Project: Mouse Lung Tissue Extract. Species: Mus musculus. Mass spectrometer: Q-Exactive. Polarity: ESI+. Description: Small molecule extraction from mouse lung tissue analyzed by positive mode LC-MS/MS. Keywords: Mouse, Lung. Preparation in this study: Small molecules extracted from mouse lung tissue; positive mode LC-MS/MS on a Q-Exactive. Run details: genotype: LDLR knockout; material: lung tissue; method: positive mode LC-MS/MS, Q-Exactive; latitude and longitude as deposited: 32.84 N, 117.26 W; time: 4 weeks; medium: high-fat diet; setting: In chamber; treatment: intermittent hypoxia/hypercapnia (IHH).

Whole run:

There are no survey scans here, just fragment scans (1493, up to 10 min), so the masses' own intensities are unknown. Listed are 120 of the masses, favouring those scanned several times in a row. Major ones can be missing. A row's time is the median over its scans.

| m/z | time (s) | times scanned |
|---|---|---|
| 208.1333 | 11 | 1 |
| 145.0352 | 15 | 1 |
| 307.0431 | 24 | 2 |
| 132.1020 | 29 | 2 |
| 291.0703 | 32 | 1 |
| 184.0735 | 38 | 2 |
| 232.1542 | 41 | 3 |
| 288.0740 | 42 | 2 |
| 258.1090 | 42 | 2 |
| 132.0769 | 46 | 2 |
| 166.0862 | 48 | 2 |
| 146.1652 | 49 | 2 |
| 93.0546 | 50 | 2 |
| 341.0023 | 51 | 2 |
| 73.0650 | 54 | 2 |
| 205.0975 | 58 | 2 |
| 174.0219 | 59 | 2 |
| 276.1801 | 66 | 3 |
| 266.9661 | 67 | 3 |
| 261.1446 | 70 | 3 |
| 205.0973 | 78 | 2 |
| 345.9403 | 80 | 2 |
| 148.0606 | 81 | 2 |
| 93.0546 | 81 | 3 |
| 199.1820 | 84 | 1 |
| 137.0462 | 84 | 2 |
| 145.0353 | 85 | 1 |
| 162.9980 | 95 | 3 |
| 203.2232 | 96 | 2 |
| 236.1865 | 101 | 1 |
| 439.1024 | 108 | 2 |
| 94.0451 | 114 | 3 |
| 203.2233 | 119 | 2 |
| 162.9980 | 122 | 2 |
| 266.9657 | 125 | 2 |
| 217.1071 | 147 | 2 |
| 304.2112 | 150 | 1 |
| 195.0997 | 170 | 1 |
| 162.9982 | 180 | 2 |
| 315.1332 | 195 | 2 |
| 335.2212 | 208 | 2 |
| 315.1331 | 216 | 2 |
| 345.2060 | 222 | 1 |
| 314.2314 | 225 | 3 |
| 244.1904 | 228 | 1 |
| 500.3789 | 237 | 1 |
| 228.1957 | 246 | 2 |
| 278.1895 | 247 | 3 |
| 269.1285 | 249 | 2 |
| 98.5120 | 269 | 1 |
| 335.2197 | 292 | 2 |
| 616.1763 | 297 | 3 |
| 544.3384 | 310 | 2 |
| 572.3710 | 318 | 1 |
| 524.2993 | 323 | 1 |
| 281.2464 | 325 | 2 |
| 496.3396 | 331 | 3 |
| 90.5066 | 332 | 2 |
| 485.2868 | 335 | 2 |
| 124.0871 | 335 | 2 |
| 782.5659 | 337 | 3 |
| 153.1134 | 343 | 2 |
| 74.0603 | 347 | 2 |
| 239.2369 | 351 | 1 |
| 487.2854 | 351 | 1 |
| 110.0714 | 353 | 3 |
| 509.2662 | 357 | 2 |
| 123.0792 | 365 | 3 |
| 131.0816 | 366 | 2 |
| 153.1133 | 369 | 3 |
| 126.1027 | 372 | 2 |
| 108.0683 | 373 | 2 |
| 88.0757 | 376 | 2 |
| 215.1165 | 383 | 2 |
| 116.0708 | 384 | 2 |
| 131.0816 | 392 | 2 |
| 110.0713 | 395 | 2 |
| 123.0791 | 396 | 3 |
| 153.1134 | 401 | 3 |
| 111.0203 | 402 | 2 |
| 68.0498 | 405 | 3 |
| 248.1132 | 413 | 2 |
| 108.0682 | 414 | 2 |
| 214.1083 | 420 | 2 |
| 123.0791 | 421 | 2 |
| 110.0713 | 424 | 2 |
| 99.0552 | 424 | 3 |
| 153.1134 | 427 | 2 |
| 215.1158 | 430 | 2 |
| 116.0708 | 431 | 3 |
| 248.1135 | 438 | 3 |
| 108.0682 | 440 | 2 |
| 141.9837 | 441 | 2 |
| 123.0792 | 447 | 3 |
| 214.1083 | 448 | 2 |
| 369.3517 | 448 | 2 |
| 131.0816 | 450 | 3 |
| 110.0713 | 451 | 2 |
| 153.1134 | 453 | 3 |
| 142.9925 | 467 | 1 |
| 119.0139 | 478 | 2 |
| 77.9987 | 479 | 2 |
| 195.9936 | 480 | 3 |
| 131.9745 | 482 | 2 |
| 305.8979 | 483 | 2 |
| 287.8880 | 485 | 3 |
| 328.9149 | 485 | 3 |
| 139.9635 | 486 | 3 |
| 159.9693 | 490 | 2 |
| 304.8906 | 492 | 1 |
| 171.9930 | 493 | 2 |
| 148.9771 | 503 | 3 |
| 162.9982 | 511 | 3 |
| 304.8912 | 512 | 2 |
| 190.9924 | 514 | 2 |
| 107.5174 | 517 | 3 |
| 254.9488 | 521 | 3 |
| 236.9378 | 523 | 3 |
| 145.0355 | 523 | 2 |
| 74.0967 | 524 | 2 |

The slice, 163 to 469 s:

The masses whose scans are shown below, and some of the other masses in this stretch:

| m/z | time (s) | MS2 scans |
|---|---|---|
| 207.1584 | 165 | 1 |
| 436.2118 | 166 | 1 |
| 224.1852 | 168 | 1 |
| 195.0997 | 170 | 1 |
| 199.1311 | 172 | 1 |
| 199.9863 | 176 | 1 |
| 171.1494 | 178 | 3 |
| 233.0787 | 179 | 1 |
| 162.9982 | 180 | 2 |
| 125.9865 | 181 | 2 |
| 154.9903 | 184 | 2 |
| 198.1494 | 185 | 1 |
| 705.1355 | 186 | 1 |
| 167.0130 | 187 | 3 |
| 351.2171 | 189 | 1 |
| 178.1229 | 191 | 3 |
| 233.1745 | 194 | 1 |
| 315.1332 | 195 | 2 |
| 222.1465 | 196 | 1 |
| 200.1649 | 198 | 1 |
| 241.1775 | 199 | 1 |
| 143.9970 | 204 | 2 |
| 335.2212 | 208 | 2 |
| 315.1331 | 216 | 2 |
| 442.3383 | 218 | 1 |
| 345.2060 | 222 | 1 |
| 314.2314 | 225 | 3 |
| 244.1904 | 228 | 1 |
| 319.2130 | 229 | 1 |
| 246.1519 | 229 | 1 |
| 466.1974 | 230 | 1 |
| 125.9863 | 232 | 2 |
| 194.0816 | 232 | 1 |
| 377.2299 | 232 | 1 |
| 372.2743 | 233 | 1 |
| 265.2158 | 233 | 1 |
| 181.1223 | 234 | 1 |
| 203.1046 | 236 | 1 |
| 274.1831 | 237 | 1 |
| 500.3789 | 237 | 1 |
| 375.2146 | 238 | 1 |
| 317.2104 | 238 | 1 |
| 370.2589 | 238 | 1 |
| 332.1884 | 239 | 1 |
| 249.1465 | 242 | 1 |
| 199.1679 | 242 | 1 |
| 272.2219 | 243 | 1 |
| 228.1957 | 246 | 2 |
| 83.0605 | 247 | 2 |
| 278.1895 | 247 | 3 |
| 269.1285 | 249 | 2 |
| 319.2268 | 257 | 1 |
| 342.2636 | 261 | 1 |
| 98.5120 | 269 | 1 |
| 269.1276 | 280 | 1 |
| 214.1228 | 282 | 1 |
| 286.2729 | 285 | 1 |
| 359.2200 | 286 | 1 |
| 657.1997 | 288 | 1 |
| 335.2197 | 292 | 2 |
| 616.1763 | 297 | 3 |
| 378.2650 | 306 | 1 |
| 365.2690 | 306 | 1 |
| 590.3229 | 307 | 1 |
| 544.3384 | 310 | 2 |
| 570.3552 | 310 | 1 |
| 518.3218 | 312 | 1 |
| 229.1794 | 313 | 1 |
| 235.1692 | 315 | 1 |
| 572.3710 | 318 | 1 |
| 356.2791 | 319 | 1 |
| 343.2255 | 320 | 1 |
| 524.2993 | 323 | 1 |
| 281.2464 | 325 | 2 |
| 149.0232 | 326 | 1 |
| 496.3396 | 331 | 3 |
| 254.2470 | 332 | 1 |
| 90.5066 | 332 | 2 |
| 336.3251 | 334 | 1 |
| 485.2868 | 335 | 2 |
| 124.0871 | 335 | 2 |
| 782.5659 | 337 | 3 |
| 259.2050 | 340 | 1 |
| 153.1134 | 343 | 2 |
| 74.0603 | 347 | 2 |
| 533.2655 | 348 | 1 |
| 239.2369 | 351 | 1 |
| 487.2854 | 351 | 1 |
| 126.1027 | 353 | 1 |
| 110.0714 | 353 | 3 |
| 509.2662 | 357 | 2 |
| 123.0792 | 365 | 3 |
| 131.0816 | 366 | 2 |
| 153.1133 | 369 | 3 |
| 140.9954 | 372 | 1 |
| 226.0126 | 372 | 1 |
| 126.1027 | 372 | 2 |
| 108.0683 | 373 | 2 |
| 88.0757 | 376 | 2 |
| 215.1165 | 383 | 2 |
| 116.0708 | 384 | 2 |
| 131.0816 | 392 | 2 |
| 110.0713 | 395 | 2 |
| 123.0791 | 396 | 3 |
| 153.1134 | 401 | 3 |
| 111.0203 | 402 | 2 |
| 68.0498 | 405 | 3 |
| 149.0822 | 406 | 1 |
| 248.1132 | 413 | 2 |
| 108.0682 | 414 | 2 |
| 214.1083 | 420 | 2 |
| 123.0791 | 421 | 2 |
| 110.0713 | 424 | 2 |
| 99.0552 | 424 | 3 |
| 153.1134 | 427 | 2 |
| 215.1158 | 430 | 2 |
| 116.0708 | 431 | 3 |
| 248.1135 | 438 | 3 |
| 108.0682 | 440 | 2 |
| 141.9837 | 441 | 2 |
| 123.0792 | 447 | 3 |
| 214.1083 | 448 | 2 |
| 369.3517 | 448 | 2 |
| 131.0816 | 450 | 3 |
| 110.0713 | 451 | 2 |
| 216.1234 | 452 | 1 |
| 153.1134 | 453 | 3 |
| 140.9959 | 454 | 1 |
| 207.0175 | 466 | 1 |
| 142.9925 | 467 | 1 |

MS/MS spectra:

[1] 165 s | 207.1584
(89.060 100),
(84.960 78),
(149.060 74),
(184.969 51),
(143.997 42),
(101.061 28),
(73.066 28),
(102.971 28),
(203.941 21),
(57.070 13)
Likely Triethylene glycol monobutyl ether, CCCCOCCOCCOCCO (C10H22O4, [M+H]+). Much of the strong signal is not assigned to this ion.

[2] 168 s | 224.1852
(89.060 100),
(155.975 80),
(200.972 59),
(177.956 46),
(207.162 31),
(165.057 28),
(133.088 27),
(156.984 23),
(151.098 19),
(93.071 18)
Comes out with scan 1, and together they fit one molecule, C10H22O4, as [M+H]+ there and [M+NH4]+ here. C10H22O4, seen as [M+NH4]+; assigned to Triethylene glycol monobutyl ether, CCCCOCCOCCOCCO. Much of the strong signal is not assigned to this ion.

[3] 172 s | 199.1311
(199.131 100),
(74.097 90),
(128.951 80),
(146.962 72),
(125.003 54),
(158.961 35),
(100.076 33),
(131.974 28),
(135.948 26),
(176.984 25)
By mass alone: 74.097 C4H12N+.

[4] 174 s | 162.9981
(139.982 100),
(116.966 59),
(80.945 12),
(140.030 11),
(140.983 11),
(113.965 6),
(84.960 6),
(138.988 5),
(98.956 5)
Likely inorganic or metal-containing ion. (p = 0.80)

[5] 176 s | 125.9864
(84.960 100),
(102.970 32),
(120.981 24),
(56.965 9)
Reads as calcium adduct ion (CaC3H4NO2+). (p = 0.65)

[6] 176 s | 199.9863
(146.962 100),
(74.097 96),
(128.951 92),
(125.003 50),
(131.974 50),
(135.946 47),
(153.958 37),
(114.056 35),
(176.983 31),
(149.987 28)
Likely inorganic or metal-containing ion. (p = 0.80)

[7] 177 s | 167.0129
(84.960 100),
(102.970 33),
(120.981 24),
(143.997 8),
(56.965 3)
Likely inorganic or metal-containing ion. (p = 0.80)

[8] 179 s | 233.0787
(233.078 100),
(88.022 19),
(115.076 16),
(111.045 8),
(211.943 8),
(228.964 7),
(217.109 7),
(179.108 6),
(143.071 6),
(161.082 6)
Composition C11H14NaO4+; not identified further. Another ion of the same compound would help confirm this.

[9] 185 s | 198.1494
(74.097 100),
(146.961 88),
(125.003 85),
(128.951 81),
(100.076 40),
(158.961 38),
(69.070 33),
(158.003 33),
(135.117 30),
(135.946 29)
Best ion formula, uncertain: C11H20NO2+. A better scan would help confirm this. Much of the strong signal is not assigned to this ion.

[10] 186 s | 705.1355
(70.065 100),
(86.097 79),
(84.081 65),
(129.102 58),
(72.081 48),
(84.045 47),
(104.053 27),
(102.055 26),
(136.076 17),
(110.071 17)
By mass alone: 102.055 C4H8NO2+, 86.097 C5H12N+, 84.081 C5H10N+, 84.045 C4H6NO+, 72.081 C4H10N+, 70.065 C4H8N+. Commonly read as 86.097 (leucine or isoleucine immonium), 84.081 (lysine or pipecolate immonium), 84.045 (glutamate or glutamine fragment), though other structures fit.

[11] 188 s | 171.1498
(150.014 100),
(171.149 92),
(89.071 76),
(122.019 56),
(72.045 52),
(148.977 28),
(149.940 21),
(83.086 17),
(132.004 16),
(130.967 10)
Composition C9H19N2O+; not identified further. A better scan would help confirm this.

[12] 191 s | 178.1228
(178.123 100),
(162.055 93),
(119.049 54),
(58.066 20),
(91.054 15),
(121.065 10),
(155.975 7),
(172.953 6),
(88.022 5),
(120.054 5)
Best ion formula, uncertain: C11H16NO+. (p = 0.62).
Fragment ions: 58.066: C3H8N+; 91.054: C7H7+ (loss of C4H9NO); 119.049: C8H7O+ (loss of C3H9N); 121.065: C8H9O+ (loss of C3H7N); 178.123: C11H16NO+ (precursor)

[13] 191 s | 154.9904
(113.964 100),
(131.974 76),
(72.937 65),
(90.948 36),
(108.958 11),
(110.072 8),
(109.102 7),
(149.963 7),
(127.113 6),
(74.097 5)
Likely inorganic or metal-containing ion. (p = 0.80)

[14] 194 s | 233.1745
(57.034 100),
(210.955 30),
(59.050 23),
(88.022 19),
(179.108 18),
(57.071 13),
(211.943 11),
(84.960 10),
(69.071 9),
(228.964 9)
Best ion formula, uncertain: C12H25O4+. (p = 0.62).
Fragment ions: 57.034: C3H5O+; 57.071: C4H9+; 59.050: C3H7O+; 69.071: C5H9+

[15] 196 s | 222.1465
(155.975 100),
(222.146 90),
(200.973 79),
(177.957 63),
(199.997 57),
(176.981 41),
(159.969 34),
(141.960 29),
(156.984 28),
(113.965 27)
Composition C11H21NNaO2+; not identified further. Another ion of the same compound would help confirm this. Much of the strong signal is not assigned to this ion.

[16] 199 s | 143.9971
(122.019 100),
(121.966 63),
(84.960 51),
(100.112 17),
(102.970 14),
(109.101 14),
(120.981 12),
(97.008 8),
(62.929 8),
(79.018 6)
By mass alone: 79.018 C5H3O+.

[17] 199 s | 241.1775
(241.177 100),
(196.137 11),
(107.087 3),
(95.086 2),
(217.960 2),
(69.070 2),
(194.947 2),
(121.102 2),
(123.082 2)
Likely formula C12H26O3 ([M+Na]+, ion C12H26NaO3+).

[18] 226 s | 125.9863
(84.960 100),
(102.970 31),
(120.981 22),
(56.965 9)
Reads as calcium adduct ion (CaC3H4NO2+). (p = 0.65)

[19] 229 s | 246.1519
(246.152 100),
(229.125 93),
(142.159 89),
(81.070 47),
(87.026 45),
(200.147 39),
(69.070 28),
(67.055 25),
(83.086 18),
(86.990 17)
Likely 2-octyl-1,3-thiazolidine-4-carboxylic acid, CCCCCCCCC1NC(C(=O)O)CS1 (C12H23NO2S, [M+H]+). (p = 0.70).
Fragment ions: 67.055: C5H7+; 69.070: C5H9+; 81.070: C6H9+; 83.086: C6H11+; 86.990: C3H3OS+; 87.026: C4H7S+; 142.159: C9H20N+; 200.147: C11H22NS+ (loss of CH2O2); 229.125: C12H21O2S+ (loss of NH3); 246.152: C12H24NO2S+ (precursor)
Possible structures for C12H23NO2S [M+H]+ (probability): 2-octyl-1,3-thiazolidine-4-carboxylic acid, CCCCCCCCC1NC(C(=O)O)CS1, p=0.70; not listed, p=0.30

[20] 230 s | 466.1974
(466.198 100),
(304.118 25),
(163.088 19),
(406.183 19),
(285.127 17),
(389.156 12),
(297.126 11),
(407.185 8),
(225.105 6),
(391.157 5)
Best ion formula, uncertain: C25H28N3O6+. A better scan would help confirm this.

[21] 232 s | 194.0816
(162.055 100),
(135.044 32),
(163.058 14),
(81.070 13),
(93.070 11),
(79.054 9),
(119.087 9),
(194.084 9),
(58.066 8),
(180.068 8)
Likely formula C10H11NO3 ([M+H]+, ion C10H12NO3+). (p = 0.80).
Fragment ions: 58.066: C3H8N+; 79.054: C6H7+; 81.070: C6H9+; 93.070: C7H9+; 135.044: C8H7O2+ (loss of C2H5NO); 162.055: C9H8NO2+ (loss of CH4O)

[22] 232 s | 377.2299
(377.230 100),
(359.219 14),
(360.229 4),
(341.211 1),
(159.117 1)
[M+Na]+ of C20H34O5; best candidate, uncertain: dinoprost, CCCCCC(O)C=CC1C(O)CC(O)C1CC=CCCCC(=O)O. (p = 0.68).
Fragment ions: 159.117: C12H15+; 359.219: C20H32NaO4+ (loss of H2O); 360.229: C20H33NaO4+•; 377.230: C20H34NaO5+ (precursor)
Possible structures for C20H34O5 [M+Na]+ (probability): dinoprost, CCCCCC(O)C=CC1C(O)CC(O)C1CC=CCCCC(=O)O, p=0.68; 5-F2c-IsoP, CCCCCC=CCC1C(O)CC(O)C1C=CC(O)CCCC(=O)O, p=0.05; CCCCCC1C(=O)CC(O)C1C=CC(O)CCCCCCC(=O)O, p=0.04; CCC(O)C=CC1C(O)CC(O)C1CC=CCCCCCCC(=O)O, p=0.04; not listed, p=0.19

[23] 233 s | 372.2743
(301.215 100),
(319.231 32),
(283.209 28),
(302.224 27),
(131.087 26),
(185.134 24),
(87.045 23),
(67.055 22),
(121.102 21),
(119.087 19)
Appears at about the same time as scan 22, and the two masses fit one molecule, C20H34O5, as [M+Na]+ there and [M+NH4]+ here. Tentatively dinoprost, CCCCCC(O)C=CC1C(O)CC(O)C1CC=CCCCC(=O)O or a related isomer (C20H34O5, [M+NH4]+). (p = 0.69).
Fragment ions: 67.055: C5H7+; 87.045: C4H7O2+; 119.087: C9H11+; 121.102: C9H13+; 301.215: C20H29O2+; 302.224: C20H30O2+•
Possible structures for C20H34O5 [M+NH4]+ (probability): dinoprost, CCCCCC(O)C=CC1C(O)CC(O)C1CC=CCCCC(=O)O, p=0.43; 5-F2c-IsoP, CCCCCC=CCC1C(O)CC(O)C1C=CC(O)CCCC(=O)O, p=0.07; CCCCCC=CC(O)C1C(O)CC(O)C1CC=CCCCC(=O)O, p=0.06; CCCCCC(O)C=CC1C(O)CC2OC(CCCC(=O)O)CCC21, p=0.05; not listed, p=0.39

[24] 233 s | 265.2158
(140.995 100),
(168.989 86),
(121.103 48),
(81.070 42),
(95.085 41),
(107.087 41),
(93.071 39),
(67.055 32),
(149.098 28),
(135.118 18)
Composition C17H29O2+; not identified further. A better scan would help confirm this.

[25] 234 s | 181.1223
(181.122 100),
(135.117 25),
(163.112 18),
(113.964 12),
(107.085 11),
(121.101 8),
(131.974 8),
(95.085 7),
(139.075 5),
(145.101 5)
Likely Dihydroactinidiolide, CC1(C)CCCC2(C)OC(=O)C=C12 (C11H16O2, [M+H]+). (p = 0.81).
Fragment ions: 95.085: C7H11+ (loss of C4H6O2); 107.085: C8H11+ (loss of C3H6O2); 121.101: C9H13+ (loss of C2H4O2); 135.117: C10H15+ (loss of CH2O2); 139.075: C8H11O2+ (loss of C3H6); 145.101: C11H13+ (loss of 2 H2O); 163.112: C11H15O+ (loss of H2O); 181.122: C11H17O2+ (precursor)
Possible structures for C11H16O2 [M+H]+ (probability): Dihydroactinidiolide, CC1(C)CCCC2(C)OC(=O)C=C12, p=0.81; not listed, p=0.19

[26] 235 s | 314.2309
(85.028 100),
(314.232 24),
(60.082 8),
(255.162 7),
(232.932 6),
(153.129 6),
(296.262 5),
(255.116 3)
Best ion formula, uncertain: C17H32NO4+. (p = 0.89). Likely class: Fatty Acyls. A better scan would help confirm this.
Fragment ions: 60.082: C3H10N+; 85.028: C4H5O2+; 314.232: C17H32NO4+ (precursor)

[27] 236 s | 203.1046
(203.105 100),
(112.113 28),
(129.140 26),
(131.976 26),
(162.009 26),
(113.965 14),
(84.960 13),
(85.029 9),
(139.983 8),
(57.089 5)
Elutes with scan 25, and the two masses fit one molecule, C11H16O2, as [M+H]+ there and [M+Na]+ here. That would make the ion C11H16NaO2+.

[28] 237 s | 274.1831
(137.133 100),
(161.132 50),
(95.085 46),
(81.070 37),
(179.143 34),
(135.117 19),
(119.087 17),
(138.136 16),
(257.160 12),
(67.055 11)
Best ion formula, uncertain: C14H28NO2S+. (p = 0.71).
Fragment ions: 67.055: C5H7+; 81.070: C6H9+; 95.085: C7H11+; 135.117: C10H15+; 137.133: C10H17+; 161.132: C12H17+; 179.143: C12H19O+

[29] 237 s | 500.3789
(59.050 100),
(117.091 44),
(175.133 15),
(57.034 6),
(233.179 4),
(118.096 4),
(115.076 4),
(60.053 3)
Likely PPG (8), CC(O)COC(C)COC(C)COC(C)COC(C)COC(C)COC(C)COC(C)CO (C24H50O9, [M+NH4]+). (p = 0.72). Likely class: Organooxygen compounds.
Fragment ions: 57.034: C3H5O+; 59.050: C3H7O+; 117.091: C6H13O2+; 175.133: C9H19O3+
Possible structures for C24H50O9 [M+NH4]+ (probability): PPG (8), CC(O)COC(C)COC(C)COC(C)COC(C)COC(C)COC(C)COC(C)CO, p=0.72; CC(O)COC(C)COC(C)COC(C)COCC(C)OCC(C)OCC(C)OCC(C)O, p=0.06; not listed, p=0.22

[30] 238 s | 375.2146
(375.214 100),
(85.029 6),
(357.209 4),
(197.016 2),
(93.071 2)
Best ion formula, uncertain: C20H32NaO5+. (p = 0.55).
Fragment ions: 85.029: C4H5O2+; 93.071: C7H9+; 375.214: C20H32NaO5+ (precursor)

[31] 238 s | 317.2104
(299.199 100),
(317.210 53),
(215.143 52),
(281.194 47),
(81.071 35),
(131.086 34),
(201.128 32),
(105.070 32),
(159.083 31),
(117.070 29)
Composition C20H29O3+; not identified further.

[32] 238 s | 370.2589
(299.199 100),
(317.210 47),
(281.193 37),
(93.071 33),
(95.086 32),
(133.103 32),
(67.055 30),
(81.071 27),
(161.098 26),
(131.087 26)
[M+NH4]+ of C20H32O5; best candidate, uncertain: Prostaglandin E2, CCCCCC(O)C=CC1C(O)CC(=O)C1CC=CCCCC(=O)O. (p = 0.64).
Fragment ions: 67.055: C5H7+; 81.071: C6H9+; 93.071: C7H9+; 95.086: C7H11+; 299.199: C20H27O2+; 317.210: C20H29O3+ (loss of 2 H2O + NH3)
Possible structures for C20H32O5 [M+NH4]+ (probability): Prostaglandin E2, CCCCCC(O)C=CC1C(O)CC(=O)C1CC=CCCCC(=O)O, p=0.64; CCCCCC1C(=O)CC(O)C1C=CC(O)CC=CCCCC(=O)O, p=0.06; CCCCCC=CCC1C(O)CC(=O)C1C=CC(O)CCCC(=O)O, p=0.05; CCCCCC=CCC(O)C=CC1C(O)CC(=O)C1CCCC(=O)O, p=0.05; not listed, p=0.20

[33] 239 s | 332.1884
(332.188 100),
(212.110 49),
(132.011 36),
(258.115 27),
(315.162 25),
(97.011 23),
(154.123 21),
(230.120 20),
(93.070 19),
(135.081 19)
Likely formula C16H29NO4S ([M+H]+, ion C16H30NO4S+). (p = 0.83).
Fragment ions: 93.070: C7H9+; 97.011: C5H5S+; 132.011: C4H6NO2S+; 135.081: C9H11O+; 154.123: C9H16NO+; 212.110: C11H18NOS+; 230.120: C11H20NO2S+; 258.115: C12H20NO3S+ (loss of C4H10O); 315.162: C16H27O4S+ (loss of NH3); 332.188: C16H30NO4S+ (precursor)
Possible structures for C16H29NO4S [M+H]+ (probability): CCCCOC(=O)CCCCCCCC1NC(C(=O)O)CS1 (in silico), p=0.15; not listed, p=0.85

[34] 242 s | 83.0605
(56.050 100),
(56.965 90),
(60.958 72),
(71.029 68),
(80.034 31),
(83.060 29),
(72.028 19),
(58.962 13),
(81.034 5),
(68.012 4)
Best ion formula, uncertain: C4H7N2+. This spectrum alone may not be enough to confirm it. Much of the strong signal is not assigned to this ion.

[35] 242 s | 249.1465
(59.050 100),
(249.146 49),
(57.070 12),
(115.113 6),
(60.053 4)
Likely formula C13H22O3 ([M+Na]+, ion C13H22NaO3+). Another ion of the same compound would help confirm this. (p = 0.76).
Fragment ions: 57.070: C4H9+; 59.050: C3H7O+; 249.146: C13H22NaO3+ (precursor)

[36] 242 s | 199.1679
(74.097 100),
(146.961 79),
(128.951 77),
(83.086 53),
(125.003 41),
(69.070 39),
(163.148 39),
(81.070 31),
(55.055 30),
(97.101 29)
Best ion formula, uncertain: C12H23O2+. A better scan would help confirm this. Much of the strong signal is not assigned to this ion.

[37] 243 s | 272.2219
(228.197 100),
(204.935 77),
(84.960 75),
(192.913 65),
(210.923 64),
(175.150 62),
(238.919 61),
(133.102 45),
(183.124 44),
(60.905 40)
Composition C15H30NO3+; not identified further.

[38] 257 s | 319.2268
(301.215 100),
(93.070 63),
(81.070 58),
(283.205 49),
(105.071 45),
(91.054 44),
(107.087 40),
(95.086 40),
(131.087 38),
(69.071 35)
Composition C20H31O3+; not identified further.

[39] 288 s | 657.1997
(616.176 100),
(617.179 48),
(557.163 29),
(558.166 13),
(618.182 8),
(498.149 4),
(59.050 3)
Unassigned.

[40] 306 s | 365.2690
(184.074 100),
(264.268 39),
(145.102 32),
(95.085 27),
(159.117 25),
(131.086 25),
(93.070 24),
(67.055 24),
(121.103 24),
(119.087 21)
By mass alone: 159.117 C12H15+, 145.102 C11H13+, 131.086 C10H11+, 95.085 C7H11+, 93.070 C7H9+, 67.055 C5H7+.

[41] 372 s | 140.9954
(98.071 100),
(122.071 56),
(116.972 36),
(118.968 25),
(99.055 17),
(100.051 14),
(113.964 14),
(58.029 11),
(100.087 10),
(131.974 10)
Unknown.

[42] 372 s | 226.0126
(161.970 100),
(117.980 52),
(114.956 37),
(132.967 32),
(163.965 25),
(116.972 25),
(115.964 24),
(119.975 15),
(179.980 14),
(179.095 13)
Likely inorganic or metal-containing ion. (p = 0.80)

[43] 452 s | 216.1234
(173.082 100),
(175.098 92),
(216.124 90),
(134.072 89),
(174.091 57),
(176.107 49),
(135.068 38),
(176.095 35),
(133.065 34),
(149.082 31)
Unknown.

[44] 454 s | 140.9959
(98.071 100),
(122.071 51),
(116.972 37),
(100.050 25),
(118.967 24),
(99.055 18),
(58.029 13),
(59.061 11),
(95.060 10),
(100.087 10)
Not annotated.

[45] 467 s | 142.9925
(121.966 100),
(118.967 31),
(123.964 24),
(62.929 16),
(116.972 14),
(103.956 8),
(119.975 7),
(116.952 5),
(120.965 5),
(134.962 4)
Likely inorganic or metal-containing ion. (p = 0.80)

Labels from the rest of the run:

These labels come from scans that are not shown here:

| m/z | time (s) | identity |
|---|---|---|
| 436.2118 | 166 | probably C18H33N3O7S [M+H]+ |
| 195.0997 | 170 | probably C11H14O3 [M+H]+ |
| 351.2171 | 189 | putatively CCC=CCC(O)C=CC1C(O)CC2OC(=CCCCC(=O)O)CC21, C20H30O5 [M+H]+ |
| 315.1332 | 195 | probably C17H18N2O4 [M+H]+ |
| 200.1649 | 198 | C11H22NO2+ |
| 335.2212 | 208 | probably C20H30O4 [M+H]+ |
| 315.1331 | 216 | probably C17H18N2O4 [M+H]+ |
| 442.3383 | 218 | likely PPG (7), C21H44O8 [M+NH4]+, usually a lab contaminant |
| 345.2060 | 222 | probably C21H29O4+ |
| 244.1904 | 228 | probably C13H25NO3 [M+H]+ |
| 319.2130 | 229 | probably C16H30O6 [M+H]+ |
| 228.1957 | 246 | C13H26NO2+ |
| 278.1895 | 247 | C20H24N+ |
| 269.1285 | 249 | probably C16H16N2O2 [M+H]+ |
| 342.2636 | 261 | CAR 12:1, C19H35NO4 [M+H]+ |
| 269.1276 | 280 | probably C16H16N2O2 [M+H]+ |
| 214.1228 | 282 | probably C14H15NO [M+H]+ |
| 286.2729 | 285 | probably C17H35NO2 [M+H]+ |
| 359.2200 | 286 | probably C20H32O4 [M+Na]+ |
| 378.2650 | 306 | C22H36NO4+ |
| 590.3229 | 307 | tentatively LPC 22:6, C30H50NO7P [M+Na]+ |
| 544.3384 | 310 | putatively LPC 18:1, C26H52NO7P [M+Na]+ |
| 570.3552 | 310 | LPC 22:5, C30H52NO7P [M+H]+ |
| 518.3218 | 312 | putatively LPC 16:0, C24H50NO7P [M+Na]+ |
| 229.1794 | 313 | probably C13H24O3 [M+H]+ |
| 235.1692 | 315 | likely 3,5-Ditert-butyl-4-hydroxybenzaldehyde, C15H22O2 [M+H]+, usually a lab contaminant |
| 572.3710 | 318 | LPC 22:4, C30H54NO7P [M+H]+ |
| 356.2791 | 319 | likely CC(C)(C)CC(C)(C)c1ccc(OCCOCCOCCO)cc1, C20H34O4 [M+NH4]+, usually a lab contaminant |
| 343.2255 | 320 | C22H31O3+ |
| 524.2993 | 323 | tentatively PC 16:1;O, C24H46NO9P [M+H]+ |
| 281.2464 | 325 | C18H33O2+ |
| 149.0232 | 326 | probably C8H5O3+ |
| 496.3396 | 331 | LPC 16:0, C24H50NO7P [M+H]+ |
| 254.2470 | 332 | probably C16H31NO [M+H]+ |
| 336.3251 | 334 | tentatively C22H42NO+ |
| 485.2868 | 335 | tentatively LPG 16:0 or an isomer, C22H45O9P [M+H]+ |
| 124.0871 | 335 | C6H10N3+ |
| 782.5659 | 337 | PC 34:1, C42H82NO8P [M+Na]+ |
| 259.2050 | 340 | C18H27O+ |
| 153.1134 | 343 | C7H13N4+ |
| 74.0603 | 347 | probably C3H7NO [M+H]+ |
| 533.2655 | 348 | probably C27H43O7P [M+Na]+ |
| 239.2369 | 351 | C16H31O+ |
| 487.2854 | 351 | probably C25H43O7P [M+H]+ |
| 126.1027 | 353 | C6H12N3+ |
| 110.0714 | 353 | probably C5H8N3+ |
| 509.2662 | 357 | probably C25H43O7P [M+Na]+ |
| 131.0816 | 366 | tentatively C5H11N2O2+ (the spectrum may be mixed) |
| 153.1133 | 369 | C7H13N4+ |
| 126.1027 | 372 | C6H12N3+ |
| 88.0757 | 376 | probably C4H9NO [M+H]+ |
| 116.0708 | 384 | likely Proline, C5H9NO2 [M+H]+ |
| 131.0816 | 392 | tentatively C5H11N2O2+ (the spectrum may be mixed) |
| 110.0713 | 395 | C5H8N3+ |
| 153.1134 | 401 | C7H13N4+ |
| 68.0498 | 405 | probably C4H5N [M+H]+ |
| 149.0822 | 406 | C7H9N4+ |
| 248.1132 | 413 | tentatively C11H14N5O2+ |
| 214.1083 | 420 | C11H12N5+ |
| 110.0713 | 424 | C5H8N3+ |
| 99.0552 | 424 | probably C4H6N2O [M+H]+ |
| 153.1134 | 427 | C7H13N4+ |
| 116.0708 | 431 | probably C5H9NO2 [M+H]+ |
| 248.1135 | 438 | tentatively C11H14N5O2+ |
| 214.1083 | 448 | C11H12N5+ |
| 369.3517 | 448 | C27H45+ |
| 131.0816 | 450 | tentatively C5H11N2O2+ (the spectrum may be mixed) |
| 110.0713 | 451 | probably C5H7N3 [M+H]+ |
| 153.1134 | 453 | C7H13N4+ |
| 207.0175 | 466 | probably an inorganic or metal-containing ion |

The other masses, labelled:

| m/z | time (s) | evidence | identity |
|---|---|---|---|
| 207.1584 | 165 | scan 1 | likely Triethylene glycol monobutyl ether, C10H22O4 [M+H]+ (the spectrum may be mixed), usually a lab contaminant |
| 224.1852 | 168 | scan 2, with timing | probably [M+NH4]+ of the molecule that gives 207.1584 (likely Triethylene glycol monobutyl ether), usually a lab contaminant |
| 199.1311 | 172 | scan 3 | not assigned |
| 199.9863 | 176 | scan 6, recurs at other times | probably an inorganic or metal-containing ion (perhaps background, or a peak's tail) |
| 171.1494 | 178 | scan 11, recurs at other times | probably C9H19N2O+ (perhaps background, or a peak's tail) |
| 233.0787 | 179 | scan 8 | probably C11H14NaO4+ |
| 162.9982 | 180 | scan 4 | probably an inorganic or metal-containing ion |
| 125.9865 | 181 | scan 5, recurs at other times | probably a calcium adduct ion (perhaps background, or a peak's tail) |
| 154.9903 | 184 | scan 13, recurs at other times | probably an inorganic or metal-containing ion (perhaps background, or a peak's tail) |
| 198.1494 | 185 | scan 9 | tentatively C11H20NO2+ (the spectrum may be mixed) |
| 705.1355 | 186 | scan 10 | not assigned |
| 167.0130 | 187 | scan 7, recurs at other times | probably an inorganic or metal-containing ion (perhaps background, or a peak's tail) |
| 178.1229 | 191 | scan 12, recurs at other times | tentatively C11H16NO+ (perhaps background, or a peak's tail) |
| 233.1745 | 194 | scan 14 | tentatively C12H25O4+ |
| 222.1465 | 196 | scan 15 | probably C11H21NNaO2+ (the spectrum may be mixed) |
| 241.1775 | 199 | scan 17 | probably C12H26O3 [M+Na]+ |
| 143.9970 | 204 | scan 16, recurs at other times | not assigned (perhaps background, or a peak's tail) |
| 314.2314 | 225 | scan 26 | tentatively C17H32NO4+ |
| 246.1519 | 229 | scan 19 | likely 2-octyl-1,3-thiazolidine-4-carboxylic acid, C12H23NO2S [M+H]+ |
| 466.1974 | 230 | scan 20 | tentatively C25H28N3O6+ |
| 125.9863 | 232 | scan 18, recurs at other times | probably a calcium adduct ion (perhaps background, or a peak's tail) |
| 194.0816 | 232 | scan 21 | probably C10H11NO3 [M+H]+ |
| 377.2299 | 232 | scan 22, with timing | probably [M+Na]+ of the molecule that gives 372.2743 (tentatively dinoprost or an isomer) |
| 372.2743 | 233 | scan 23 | tentatively dinoprost or an isomer, C20H34O5 [M+NH4]+ |
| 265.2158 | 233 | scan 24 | probably C17H29O2+ |
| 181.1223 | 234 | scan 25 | likely Dihydroactinidiolide, C11H16O2 [M+H]+ |
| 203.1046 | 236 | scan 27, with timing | probably [M+Na]+ of the molecule that gives 181.1223 (likely Dihydroactinidiolide) |
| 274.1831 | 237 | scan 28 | tentatively C14H28NO2S+ |
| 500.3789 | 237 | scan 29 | likely PPG (8), C24H50O9 [M+NH4]+, usually a lab contaminant |
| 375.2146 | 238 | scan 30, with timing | probably [M+Na]+ of the molecule that gives 370.2589 (tentatively Prostaglandin E2) |
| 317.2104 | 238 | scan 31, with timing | probably [M+H-2H2O]+ of the molecule that gives 370.2589 (tentatively Prostaglandin E2) |
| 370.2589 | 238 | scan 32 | tentatively Prostaglandin E2, C20H32O5 [M+NH4]+ |
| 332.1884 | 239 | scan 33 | probably C16H29NO4S [M+H]+ |
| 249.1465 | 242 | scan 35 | probably C13H22O3 [M+Na]+ |
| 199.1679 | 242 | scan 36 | tentatively C12H23O2+ (the spectrum may be mixed) |
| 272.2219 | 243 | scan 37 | probably C15H30NO3+ |
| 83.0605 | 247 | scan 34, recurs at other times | tentatively C4H7N2+ (the spectrum may be mixed) (perhaps background, or a peak's tail) |
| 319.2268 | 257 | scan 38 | probably C20H31O3+ |
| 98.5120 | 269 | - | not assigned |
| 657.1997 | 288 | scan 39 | not assigned |
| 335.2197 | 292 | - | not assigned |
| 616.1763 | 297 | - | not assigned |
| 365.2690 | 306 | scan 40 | not assigned |
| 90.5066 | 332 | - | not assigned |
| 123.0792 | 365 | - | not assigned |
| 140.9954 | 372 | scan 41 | not assigned |
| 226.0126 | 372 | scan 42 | probably an inorganic or metal-containing ion |
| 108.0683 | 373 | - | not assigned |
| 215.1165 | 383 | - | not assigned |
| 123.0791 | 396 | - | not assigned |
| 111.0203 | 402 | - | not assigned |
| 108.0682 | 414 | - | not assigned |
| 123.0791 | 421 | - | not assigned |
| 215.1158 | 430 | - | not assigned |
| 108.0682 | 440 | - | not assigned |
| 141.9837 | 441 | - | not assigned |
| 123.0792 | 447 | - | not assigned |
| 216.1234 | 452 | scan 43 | not assigned |
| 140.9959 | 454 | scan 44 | not assigned |
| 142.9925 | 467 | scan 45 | probably an inorganic or metal-containing ion |

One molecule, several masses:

- At 165 s, 2 masses probably come from one molecule, likely Triethylene glycol monobutyl ether (C10H22O4), usually a lab contaminant: 207.1584 [M+H]+ and 224.1852 [M+NH4]+.
- At 233 s, 2 masses probably come from one molecule, tentatively dinoprost or an isomer (C20H34O5): 372.2743 [M+NH4]+ and 377.2299 [M+Na]+.
- At 234 s, 2 masses probably come from one molecule, likely Dihydroactinidiolide (C11H16O2): 181.1223 [M+H]+ and 203.1046 [M+Na]+.
- At 238 s, 3 masses probably come from one molecule, tentatively Prostaglandin E2 (C20H32O5): 370.2589 [M+NH4]+, 375.2146 [M+Na]+ and 317.2104 [M+H-2H2O]+.